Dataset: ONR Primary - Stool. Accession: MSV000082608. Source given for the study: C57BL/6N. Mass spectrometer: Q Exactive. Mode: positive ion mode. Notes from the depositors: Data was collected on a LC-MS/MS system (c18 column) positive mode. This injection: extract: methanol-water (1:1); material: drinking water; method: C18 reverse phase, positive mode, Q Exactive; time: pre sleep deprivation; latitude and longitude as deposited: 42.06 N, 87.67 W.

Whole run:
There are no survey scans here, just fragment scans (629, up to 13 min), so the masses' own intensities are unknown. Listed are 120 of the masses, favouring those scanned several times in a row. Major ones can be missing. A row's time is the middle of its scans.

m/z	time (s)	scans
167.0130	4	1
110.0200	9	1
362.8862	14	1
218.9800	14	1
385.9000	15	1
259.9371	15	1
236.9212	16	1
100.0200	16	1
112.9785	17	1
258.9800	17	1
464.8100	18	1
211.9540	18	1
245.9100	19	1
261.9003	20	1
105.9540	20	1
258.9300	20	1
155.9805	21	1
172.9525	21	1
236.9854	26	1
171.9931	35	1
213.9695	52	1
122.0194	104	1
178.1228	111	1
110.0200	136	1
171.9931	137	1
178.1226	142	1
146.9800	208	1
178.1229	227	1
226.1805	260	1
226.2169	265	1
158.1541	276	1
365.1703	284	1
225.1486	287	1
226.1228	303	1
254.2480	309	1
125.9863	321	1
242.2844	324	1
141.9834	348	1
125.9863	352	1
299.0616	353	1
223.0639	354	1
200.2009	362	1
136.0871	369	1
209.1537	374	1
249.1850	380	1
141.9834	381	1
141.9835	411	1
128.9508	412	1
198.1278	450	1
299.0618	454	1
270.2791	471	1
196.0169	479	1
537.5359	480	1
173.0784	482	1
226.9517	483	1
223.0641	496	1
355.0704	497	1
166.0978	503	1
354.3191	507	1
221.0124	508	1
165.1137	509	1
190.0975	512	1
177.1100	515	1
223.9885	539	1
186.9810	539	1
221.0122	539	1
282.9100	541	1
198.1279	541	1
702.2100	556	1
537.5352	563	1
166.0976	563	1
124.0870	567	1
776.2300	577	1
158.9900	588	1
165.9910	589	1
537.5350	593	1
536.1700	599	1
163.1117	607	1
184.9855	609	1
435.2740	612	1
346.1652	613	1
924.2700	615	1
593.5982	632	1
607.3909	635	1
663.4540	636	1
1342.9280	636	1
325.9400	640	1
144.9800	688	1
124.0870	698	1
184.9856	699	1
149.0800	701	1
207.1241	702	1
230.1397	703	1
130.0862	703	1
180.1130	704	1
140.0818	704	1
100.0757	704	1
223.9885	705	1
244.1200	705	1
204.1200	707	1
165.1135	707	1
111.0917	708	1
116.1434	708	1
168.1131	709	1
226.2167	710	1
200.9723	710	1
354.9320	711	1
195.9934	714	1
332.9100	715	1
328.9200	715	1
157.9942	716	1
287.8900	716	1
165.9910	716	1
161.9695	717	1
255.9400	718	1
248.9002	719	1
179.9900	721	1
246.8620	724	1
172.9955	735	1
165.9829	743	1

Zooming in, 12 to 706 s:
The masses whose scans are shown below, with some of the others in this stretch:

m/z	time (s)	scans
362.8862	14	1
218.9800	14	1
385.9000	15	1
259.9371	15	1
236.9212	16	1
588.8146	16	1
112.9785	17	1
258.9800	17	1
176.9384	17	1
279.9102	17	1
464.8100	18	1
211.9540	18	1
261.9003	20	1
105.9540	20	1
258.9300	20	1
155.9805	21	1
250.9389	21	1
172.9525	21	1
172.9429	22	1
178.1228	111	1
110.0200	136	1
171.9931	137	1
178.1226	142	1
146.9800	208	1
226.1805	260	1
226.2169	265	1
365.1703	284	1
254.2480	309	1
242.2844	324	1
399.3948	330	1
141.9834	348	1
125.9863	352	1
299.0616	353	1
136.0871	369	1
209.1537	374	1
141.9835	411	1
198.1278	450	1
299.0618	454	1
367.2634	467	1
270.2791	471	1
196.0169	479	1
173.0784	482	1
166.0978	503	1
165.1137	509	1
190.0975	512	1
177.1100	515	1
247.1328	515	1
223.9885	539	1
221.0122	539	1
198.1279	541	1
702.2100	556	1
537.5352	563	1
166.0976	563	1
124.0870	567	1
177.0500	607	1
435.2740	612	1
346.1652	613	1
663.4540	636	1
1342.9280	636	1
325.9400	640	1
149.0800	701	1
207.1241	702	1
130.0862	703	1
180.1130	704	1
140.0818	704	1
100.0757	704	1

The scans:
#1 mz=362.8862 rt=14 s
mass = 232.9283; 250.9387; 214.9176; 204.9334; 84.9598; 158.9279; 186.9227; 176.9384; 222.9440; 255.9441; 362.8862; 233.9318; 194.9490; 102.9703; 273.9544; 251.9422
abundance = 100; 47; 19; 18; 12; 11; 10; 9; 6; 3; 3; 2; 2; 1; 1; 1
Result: Reads as inorganic or metal-containing ion. (p = 0.80)

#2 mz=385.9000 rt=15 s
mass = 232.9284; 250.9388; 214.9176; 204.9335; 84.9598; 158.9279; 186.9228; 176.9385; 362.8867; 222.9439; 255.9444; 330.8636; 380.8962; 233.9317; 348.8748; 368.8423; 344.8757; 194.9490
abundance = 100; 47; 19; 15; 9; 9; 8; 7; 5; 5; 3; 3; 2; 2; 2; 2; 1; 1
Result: Reads as inorganic or metal-containing ion. (p = 0.80)

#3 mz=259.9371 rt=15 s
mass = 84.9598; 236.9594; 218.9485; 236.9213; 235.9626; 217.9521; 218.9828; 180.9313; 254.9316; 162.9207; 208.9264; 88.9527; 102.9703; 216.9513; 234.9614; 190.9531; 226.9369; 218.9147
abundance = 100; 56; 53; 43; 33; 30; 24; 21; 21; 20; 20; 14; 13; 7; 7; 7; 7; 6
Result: Reads as inorganic or metal-containing ion. (p = 0.80)

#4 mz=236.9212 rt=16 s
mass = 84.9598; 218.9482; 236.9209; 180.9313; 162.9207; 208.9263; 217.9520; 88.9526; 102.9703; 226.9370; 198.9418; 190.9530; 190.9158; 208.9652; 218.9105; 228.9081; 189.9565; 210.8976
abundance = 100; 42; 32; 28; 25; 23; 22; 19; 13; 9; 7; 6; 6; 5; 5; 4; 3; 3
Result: Reads as inorganic or metal-containing ion. (p = 0.80)

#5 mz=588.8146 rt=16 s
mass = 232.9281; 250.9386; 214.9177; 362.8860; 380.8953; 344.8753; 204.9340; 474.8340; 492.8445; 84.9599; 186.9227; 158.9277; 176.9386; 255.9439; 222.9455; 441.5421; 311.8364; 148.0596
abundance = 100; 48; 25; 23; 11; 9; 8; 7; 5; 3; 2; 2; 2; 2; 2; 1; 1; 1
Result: Reads as inorganic or metal-containing ion. (p = 0.80)

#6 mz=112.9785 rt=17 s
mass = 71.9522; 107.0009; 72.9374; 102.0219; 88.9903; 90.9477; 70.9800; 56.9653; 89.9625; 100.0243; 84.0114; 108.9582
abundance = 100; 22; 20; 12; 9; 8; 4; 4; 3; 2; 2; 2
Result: Likely calcium adduct ion: CaC2H3NO2+. (p = 0.59)

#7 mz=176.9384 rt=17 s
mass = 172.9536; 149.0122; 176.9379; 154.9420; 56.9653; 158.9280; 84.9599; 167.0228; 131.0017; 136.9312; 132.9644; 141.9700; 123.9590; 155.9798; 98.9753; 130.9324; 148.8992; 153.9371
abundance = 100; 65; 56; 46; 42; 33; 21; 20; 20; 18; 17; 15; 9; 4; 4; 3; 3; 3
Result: Reads as inorganic or metal-containing ion. (p = 0.80)

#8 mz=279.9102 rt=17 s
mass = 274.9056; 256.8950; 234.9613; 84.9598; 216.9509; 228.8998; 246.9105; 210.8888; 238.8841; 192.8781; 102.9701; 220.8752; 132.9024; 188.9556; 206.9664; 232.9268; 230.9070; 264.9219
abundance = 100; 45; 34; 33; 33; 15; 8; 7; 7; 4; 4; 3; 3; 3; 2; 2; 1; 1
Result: Reads as inorganic or metal-containing ion. (p = 0.80)

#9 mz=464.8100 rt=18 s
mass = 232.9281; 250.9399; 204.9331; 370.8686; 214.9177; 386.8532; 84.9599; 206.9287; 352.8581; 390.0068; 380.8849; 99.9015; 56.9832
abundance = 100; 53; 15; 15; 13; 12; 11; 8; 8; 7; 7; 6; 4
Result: Reads as inorganic or metal-containing ion. (p = 0.65)

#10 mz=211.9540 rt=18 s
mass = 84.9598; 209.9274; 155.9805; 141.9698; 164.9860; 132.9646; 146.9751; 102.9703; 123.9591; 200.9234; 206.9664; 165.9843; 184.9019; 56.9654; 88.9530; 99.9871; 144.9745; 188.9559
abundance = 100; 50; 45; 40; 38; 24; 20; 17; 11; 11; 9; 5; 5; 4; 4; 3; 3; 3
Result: Reads as inorganic or metal-containing ion. (p = 0.80)

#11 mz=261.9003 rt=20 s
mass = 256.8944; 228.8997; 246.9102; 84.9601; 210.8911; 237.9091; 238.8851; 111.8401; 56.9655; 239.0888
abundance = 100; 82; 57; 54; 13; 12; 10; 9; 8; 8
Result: Reads as inorganic or metal-containing ion. (p = 0.65)

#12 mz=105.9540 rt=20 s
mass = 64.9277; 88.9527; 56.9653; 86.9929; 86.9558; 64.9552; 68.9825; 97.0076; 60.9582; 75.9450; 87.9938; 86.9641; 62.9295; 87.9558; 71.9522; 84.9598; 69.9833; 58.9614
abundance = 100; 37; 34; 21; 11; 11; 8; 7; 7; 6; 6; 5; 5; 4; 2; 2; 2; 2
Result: Reads as inorganic or metal-containing ion. (p = 0.80)

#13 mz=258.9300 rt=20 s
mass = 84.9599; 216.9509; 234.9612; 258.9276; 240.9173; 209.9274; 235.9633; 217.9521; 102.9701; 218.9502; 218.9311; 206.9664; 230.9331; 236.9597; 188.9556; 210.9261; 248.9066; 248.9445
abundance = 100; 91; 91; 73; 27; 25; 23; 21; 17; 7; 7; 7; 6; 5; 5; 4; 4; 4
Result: Reads as inorganic or metal-containing ion. (p = 0.65)

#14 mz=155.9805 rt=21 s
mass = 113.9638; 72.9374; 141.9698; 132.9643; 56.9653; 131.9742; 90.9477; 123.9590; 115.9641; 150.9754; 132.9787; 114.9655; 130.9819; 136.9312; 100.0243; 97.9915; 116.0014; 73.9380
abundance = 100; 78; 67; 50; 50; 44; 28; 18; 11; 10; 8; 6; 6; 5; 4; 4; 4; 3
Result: Reads as inorganic or metal-containing ion. (p = 0.65)

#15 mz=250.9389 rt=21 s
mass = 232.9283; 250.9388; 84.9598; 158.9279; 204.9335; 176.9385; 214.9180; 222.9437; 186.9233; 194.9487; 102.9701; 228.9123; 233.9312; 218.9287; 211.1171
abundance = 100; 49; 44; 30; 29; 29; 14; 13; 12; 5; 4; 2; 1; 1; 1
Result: Reads as inorganic or metal-containing ion. (p = 0.80)

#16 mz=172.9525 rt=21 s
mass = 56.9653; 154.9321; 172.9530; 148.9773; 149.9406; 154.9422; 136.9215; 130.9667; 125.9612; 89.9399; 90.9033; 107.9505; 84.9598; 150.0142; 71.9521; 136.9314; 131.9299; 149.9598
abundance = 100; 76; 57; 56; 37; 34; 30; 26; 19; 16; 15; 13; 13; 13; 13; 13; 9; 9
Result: Reads as inorganic or metal-containing ion. (p = 0.65)

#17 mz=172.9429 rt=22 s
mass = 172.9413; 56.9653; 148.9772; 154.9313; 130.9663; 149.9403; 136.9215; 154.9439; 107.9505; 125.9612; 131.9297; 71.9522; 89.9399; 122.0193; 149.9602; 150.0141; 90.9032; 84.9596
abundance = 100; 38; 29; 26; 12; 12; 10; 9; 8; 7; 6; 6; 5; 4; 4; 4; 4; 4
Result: Reads as inorganic or metal-containing ion. (p = 0.65)

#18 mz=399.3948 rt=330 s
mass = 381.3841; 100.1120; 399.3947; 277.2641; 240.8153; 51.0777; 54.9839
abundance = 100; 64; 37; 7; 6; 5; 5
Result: Ion formula C24H51N2O2+; adduct and structure open. (p = 0.95).
Structure candidates for C24H50N2O2 [M+H]+, most likely first: N-(6-aminohexyl)-12-hydroxyoctadecanamide, CCCCCCC(O)CCCCCCCCCCC(=O)NCCCCCCN (0.46); N'-hexyl-12-hydroxyoctadecanehydrazide, CCCCCCNNC(=O)CCCCCCCCCCC(O)CCCCCC (0.04); other (0.50)
Fragment ions: m/z 100.1120 C6H14N+; m/z 381.3841 C24H49N2O+ loss of H2O; m/z 399.3947 C24H51N2O2+ (precursor)

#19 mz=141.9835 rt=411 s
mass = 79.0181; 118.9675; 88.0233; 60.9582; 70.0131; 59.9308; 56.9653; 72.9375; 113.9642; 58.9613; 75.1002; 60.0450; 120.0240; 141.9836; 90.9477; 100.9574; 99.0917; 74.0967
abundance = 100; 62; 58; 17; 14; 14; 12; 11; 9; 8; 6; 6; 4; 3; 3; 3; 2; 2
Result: No confident match or formula.

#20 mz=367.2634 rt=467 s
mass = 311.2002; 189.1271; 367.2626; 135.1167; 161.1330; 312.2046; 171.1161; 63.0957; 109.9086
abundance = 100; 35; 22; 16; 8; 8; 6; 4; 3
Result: Best ion formula, uncertain: C25H35O2+. (p = 0.79).
Fragment ions: m/z 135.1167 C10H15+; m/z 161.1330 C12H17+; m/z 171.1161 C13H15+; m/z 189.1271 C13H17O+; m/z 311.2002 C21H27O2+ loss of C4H8; m/z 367.2626 C25H35O2+ (precursor)

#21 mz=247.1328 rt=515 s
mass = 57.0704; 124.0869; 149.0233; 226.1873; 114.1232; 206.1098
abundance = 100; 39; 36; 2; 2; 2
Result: Best ion formula, uncertain: C15H19O3+. (p = 0.74).
Fragment ions: m/z 57.0704 C4H9+; m/z 149.0233 C8H5O3+ loss of C7H14

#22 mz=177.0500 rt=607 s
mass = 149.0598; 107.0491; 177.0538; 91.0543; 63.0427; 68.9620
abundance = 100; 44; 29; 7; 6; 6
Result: Unassigned.

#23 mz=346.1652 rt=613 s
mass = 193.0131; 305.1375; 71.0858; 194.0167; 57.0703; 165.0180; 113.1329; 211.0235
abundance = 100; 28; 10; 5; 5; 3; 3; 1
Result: The ion is best explained as C19H24NO5+.
Fragment ions: m/z 57.0703 C4H9+; m/z 71.0858 C5H11+; m/z 193.0131 C9H5O5+; m/z 305.1375 C17H21O5+ loss of C2H3N

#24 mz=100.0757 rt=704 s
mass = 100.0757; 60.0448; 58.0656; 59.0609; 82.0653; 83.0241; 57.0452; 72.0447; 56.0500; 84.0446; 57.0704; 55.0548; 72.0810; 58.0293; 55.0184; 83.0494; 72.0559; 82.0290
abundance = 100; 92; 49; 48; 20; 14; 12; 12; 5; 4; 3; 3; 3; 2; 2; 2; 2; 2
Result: Ion formula C5H10NO+; adduct and structure open. (p = 1.00).
Fragment ions: m/z 56.0500 C3H6N+ loss of C2H4O; m/z 58.0656 C3H8N+ loss of C2H2O; m/z 60.0448 C2H6NO+ loss of C3H4; m/z 72.0447 C3H6NO+ loss of C2H4; m/z 82.0653 C5H8N+ loss of H2O; m/z 84.0446 C4H6NO+ loss of CH4; m/z 100.0757 C5H10NO+ (precursor)

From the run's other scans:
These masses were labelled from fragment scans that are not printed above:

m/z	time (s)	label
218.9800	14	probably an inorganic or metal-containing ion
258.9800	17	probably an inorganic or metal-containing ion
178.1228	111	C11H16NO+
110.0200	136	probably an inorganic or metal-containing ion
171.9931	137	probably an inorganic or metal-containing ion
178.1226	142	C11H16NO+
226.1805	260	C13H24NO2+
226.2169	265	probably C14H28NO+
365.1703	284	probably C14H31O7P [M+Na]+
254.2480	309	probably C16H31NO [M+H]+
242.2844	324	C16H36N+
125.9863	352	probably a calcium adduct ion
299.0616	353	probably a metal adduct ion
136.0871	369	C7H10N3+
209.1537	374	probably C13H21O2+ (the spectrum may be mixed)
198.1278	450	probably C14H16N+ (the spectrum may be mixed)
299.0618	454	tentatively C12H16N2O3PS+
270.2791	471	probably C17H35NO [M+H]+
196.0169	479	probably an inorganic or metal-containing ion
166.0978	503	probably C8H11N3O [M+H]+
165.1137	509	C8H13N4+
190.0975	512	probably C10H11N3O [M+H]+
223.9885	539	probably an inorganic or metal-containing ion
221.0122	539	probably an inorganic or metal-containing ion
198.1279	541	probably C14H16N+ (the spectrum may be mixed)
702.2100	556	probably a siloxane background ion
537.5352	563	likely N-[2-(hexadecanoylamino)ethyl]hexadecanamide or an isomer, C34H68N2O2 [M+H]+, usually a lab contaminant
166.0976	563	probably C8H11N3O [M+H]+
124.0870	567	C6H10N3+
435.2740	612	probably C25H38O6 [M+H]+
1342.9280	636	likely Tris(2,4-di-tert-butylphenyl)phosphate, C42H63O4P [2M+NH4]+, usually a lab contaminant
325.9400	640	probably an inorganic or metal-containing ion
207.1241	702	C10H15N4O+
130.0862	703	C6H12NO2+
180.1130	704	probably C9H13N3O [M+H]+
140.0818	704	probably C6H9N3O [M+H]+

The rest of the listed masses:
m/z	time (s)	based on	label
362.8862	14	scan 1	probably an inorganic or metal-containing ion
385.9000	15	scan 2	probably an inorganic or metal-containing ion
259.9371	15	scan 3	probably an inorganic or metal-containing ion
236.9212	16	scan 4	probably an inorganic or metal-containing ion
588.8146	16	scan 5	probably an inorganic or metal-containing ion
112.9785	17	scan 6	probably a calcium adduct ion
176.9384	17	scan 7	probably an inorganic or metal-containing ion
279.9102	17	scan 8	probably an inorganic or metal-containing ion
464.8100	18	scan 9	probably an inorganic or metal-containing ion
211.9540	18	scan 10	probably an inorganic or metal-containing ion
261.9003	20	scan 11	probably an inorganic or metal-containing ion
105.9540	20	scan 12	probably an inorganic or metal-containing ion
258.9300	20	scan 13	probably an inorganic or metal-containing ion
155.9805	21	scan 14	probably an inorganic or metal-containing ion
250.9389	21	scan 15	probably an inorganic or metal-containing ion
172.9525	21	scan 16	probably an inorganic or metal-containing ion
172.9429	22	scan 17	probably an inorganic or metal-containing ion
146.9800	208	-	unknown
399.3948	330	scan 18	C24H51N2O2+
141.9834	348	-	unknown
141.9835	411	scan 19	unknown
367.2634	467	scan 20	tentatively C25H35O2+
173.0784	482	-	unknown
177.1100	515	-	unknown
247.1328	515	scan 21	tentatively C15H19O3+
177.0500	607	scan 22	unknown
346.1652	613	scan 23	C19H24NO5+
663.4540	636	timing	probably [M+H]+ of the molecule that gives 1342.9280 (likely Tris(2,4-di-tert-butylphenyl)phosphate), usually a lab contaminant
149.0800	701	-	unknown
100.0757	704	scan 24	C5H10NO+

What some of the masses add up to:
- At 636 s, 2 masses probably come from one molecule, likely Tris(2,4-di-tert-butylphenyl)phosphate (C42H63O4P), usually a lab contaminant: 1342.9280 [2M+NH4]+ and 663.4540 [M+H]+.